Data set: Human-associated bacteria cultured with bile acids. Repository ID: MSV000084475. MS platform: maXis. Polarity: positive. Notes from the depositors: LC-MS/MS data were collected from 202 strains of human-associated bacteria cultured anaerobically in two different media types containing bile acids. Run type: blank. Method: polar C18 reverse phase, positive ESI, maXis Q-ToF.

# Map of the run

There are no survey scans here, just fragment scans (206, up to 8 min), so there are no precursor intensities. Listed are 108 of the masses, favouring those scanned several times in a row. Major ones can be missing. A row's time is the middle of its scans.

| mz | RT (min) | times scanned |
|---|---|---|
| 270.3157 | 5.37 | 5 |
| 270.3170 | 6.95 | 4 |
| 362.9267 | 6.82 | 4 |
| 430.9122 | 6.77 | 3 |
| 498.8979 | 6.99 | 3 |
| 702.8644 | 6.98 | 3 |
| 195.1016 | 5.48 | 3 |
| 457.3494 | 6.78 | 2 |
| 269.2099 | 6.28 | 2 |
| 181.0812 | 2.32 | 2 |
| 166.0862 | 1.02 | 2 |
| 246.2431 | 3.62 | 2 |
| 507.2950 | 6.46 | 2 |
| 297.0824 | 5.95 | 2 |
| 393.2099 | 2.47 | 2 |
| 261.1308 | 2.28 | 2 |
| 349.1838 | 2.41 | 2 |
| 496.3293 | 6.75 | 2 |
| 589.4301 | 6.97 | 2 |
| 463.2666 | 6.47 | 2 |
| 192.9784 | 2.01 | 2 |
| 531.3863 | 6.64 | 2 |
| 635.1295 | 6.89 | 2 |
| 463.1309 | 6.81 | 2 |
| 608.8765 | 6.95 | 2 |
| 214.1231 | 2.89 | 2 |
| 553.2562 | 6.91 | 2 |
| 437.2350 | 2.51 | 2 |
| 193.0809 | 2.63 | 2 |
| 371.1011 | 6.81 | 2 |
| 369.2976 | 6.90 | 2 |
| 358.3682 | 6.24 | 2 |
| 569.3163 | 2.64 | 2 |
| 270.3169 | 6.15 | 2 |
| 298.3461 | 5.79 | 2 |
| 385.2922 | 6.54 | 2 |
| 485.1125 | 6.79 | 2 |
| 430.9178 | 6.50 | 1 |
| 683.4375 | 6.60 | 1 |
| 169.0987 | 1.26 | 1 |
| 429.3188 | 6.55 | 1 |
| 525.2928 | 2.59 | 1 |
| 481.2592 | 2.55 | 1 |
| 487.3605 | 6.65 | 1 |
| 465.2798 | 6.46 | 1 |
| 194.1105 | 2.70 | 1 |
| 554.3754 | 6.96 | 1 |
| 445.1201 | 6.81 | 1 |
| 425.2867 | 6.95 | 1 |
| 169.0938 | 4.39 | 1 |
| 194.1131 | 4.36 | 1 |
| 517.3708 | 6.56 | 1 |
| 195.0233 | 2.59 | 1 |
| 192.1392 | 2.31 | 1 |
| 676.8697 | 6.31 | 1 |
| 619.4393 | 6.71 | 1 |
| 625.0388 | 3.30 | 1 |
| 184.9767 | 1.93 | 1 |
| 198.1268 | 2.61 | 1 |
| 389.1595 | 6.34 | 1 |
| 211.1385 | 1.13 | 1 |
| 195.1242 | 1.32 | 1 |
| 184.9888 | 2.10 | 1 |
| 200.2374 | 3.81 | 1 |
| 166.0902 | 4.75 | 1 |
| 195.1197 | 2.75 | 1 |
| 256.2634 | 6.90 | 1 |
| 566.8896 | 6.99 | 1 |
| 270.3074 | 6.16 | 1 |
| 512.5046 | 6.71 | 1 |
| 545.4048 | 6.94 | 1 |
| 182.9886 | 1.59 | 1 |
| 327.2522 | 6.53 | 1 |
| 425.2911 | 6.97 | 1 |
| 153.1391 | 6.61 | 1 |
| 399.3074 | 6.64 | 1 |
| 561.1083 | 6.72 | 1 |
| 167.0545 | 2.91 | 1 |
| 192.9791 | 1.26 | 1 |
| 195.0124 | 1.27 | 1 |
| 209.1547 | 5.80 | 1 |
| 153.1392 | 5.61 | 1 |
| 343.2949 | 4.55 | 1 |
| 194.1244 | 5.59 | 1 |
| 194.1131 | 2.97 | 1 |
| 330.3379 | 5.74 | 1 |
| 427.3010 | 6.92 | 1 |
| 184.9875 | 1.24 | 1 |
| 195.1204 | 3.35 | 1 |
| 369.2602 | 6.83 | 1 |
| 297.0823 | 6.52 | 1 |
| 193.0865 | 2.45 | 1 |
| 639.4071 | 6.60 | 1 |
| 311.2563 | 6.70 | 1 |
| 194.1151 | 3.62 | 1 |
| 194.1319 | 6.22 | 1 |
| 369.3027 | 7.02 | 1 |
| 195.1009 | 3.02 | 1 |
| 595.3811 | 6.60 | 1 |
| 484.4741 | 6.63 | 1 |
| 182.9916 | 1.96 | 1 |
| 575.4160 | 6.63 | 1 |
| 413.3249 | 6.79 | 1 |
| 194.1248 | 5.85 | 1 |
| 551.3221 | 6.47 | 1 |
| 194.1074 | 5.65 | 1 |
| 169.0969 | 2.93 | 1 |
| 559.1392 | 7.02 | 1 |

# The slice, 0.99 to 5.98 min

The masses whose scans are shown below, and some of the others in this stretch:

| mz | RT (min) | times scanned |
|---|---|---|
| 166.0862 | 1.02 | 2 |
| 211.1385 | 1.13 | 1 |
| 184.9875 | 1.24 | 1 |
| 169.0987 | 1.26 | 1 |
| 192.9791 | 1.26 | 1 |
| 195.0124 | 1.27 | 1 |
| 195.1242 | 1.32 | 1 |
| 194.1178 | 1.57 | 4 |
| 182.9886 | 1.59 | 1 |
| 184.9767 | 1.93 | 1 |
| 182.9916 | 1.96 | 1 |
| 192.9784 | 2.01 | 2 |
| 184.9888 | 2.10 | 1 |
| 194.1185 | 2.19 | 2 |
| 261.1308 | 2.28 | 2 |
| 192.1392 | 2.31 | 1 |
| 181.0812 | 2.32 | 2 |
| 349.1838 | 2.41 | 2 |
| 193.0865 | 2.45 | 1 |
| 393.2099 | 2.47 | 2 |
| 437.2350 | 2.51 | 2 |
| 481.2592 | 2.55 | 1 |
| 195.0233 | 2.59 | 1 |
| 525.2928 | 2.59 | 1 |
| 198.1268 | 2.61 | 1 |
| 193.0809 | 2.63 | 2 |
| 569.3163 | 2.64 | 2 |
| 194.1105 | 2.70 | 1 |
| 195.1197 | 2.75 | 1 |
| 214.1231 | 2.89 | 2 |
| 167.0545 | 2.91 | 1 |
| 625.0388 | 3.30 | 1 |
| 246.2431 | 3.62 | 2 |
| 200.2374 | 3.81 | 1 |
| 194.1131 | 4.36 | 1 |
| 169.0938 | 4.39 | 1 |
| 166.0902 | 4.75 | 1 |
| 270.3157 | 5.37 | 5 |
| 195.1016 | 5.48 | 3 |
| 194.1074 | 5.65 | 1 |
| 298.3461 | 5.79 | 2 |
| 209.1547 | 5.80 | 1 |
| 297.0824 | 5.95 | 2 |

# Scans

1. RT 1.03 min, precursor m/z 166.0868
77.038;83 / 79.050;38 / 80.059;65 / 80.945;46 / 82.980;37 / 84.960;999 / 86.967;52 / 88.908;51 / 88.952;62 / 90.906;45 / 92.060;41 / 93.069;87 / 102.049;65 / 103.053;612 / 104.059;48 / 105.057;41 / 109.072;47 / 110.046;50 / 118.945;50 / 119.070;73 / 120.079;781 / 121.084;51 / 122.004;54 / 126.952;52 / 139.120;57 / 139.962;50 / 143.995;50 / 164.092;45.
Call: The ion is C9H12NO2+. A better scan would help confirm this.

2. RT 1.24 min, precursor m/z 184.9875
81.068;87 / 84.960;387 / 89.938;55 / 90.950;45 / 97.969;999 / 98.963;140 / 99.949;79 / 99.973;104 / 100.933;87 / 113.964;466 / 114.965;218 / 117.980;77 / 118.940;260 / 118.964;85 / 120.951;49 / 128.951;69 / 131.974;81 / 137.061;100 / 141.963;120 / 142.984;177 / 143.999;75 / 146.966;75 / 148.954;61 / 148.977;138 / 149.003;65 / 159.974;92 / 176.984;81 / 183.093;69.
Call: Reads as inorganic or metal-containing ion. Estimated probability 0.65.

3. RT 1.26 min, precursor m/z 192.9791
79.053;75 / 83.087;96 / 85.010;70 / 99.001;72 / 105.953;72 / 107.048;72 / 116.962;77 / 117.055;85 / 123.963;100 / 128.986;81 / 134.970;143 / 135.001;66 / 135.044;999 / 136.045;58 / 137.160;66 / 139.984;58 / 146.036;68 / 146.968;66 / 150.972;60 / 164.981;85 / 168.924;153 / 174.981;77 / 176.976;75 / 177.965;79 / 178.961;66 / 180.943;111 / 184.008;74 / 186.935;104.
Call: No annotation.

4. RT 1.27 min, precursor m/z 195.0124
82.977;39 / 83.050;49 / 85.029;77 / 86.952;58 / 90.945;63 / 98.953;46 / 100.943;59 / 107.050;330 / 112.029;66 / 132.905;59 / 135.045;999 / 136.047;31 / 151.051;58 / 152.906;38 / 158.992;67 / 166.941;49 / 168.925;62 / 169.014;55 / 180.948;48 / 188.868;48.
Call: By mass alone: 107.050 C7H7O+.

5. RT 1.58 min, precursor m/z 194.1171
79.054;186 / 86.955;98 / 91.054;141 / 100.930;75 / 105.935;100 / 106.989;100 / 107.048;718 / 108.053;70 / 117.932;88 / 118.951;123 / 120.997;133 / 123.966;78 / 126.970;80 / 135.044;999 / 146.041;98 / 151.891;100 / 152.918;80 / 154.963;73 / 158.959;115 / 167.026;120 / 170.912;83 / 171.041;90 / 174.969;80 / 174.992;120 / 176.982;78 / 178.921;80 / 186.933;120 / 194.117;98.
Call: The ion is C11H16NO2+. Some main peaks are unassigned, so the spectrum may be mixed.

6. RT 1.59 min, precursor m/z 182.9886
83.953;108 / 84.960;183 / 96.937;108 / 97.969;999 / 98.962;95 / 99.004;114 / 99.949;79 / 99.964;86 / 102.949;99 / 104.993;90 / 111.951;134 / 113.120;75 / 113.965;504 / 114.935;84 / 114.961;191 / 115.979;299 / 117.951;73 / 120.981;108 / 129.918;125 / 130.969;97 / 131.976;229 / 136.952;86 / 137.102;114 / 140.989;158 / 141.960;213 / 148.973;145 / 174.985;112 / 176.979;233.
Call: Reads as inorganic or metal-containing ion. Estimated probability 0.65.

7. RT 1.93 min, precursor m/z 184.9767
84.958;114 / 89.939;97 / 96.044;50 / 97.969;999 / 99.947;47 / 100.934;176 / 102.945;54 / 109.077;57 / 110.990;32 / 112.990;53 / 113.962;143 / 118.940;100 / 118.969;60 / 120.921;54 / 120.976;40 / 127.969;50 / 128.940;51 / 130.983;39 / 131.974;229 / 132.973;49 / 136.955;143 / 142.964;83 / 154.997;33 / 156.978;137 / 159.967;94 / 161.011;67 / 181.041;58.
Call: Reads as inorganic or metal-containing ion. Estimated probability 0.65.

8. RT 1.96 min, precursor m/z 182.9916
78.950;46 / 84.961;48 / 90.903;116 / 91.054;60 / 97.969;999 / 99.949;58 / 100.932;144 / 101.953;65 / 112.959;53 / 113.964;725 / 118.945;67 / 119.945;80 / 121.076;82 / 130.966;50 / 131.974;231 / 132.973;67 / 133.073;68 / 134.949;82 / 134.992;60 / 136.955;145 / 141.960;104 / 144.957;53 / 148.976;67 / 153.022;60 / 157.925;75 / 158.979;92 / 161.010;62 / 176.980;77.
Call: Reads as inorganic or metal-containing ion. Estimated probability 0.65.

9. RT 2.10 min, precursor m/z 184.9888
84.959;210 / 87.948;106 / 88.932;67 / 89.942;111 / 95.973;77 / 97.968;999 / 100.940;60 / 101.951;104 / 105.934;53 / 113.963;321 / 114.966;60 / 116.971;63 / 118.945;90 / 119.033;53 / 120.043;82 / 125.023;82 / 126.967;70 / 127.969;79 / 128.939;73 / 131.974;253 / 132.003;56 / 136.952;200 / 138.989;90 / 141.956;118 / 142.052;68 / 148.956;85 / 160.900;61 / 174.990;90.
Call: Reads as inorganic or metal-containing ion. Estimated probability 0.65.

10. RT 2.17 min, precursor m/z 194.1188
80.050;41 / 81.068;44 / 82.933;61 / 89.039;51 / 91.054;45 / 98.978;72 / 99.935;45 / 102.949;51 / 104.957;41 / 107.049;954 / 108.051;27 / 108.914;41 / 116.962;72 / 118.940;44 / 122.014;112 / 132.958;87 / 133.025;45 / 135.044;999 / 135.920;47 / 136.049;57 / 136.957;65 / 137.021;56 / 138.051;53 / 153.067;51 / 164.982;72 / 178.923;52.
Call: The ion is C11H16NO2+. A better scan would help confirm this. Estimated probability 0.97.
Peak assignments:
  80.050: C5H6N+
  89.039: C7H5+
  91.054: C7H7+
  107.049: C7H7O+ loss of C4H9NO
  135.044: C8H7O2+ loss of C3H9N

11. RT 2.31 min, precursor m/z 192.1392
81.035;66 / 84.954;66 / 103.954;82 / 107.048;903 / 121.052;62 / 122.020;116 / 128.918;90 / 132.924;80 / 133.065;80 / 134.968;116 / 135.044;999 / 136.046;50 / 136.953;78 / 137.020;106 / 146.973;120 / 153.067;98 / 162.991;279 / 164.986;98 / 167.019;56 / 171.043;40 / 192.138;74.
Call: Tentative composition C12H18NO+. A better scan would help confirm this. Some main peaks are unassigned, so the spectrum may be mixed.

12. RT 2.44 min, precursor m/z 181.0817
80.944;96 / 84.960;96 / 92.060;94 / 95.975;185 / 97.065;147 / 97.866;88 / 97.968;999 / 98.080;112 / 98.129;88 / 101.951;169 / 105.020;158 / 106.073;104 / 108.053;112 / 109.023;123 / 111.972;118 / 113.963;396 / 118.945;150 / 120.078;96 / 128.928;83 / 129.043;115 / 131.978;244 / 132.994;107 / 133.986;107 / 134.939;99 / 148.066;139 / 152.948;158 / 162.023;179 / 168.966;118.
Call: Reads as inorganic or metal-containing ion. A better scan would help confirm this. Estimated probability 0.74.

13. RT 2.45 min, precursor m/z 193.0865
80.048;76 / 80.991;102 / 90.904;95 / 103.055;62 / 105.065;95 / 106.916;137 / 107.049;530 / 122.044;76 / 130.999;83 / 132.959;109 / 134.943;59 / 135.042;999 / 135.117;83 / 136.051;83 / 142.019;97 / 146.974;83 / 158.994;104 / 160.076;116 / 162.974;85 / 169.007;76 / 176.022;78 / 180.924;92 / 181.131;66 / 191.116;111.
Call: The ion is C11H13O3+. A better scan would help confirm this. Some main peaks are unassigned, so the spectrum may be mixed.

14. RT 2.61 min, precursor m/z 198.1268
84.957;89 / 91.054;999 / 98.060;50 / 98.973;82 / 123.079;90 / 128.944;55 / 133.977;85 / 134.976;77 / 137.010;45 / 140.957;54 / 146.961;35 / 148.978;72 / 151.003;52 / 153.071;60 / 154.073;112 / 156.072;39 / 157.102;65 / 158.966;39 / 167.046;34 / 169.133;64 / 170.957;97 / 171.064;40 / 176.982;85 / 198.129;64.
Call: Tentative composition C14H16N+. A better scan would help confirm this. Estimated probability 0.90.
Peak assignments:
  91.054: C7H7+
  157.102: C12H13+ loss of C2H3N
  198.129: C14H16N+ (precursor)

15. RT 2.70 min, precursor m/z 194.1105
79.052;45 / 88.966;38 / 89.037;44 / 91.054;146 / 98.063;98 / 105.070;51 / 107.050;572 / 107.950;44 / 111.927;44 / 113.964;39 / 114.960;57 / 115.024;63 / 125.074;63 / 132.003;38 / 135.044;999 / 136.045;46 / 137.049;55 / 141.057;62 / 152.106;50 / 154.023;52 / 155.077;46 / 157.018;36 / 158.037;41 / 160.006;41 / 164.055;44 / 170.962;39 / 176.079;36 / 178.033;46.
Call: Unknown.

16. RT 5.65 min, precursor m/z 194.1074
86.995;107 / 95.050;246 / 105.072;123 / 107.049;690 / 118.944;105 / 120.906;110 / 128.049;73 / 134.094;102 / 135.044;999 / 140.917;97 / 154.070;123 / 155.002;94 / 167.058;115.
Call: Unknown.

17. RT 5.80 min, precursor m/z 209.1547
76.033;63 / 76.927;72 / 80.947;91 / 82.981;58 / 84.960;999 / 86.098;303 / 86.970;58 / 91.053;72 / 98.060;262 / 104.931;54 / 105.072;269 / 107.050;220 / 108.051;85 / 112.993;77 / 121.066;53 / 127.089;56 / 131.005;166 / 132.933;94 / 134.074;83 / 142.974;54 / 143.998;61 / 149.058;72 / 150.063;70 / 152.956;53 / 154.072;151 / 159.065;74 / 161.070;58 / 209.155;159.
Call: By mass alone: 121.066 C8H9O+, 107.050 C7H7O+.

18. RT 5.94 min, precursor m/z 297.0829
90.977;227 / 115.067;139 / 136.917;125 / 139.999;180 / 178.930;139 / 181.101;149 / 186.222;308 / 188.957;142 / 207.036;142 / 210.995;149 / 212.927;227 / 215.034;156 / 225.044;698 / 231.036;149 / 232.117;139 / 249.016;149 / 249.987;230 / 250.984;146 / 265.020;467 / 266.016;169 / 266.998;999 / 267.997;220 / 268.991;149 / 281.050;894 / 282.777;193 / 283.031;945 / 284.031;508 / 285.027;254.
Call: Reads as siloxane background ion. A better scan would help confirm this. Estimated probability 0.93.

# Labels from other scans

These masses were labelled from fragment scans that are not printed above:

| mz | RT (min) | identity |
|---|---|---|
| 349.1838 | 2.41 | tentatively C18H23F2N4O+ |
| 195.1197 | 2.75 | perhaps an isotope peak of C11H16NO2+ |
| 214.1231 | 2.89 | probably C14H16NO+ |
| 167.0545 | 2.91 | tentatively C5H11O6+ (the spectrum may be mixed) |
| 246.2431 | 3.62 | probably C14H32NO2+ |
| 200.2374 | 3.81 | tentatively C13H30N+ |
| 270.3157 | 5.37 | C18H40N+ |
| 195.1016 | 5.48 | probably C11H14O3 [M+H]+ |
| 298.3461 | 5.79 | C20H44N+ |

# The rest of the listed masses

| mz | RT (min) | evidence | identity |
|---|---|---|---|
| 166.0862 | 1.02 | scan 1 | probably C9H12NO2+ |
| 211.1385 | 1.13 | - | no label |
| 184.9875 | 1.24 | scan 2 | probably an inorganic or metal-containing ion |
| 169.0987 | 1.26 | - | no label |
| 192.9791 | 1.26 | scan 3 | no label |
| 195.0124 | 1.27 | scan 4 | no label |
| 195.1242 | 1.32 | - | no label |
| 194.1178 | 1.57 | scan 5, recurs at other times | probably C11H16NO2+ (the spectrum may be mixed) (perhaps background, or a peak's tail) |
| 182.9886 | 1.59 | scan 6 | probably an inorganic or metal-containing ion |
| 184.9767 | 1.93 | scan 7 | probably an inorganic or metal-containing ion |
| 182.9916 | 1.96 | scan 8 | probably an inorganic or metal-containing ion |
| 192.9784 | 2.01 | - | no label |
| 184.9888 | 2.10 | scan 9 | probably an inorganic or metal-containing ion |
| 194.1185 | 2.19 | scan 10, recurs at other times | probably C11H16NO2+ (perhaps background, or a peak's tail) |
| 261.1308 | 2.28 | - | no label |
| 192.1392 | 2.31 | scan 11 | tentatively C12H18NO+ (the spectrum may be mixed) |
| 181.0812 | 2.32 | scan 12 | probably an inorganic or metal-containing ion |
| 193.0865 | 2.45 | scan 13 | probably C11H13O3+ (the spectrum may be mixed) |
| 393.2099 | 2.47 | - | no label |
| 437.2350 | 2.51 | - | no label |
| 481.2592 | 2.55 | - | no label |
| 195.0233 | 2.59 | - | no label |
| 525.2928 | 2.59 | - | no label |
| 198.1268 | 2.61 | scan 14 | tentatively C14H16N+ |
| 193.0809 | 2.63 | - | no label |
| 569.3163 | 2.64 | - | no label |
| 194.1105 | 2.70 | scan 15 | no label |
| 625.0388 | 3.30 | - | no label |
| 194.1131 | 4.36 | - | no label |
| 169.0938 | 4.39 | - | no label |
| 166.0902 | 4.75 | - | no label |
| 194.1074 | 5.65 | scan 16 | no label |
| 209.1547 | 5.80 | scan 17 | no label |
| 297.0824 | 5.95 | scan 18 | probably a siloxane background ion |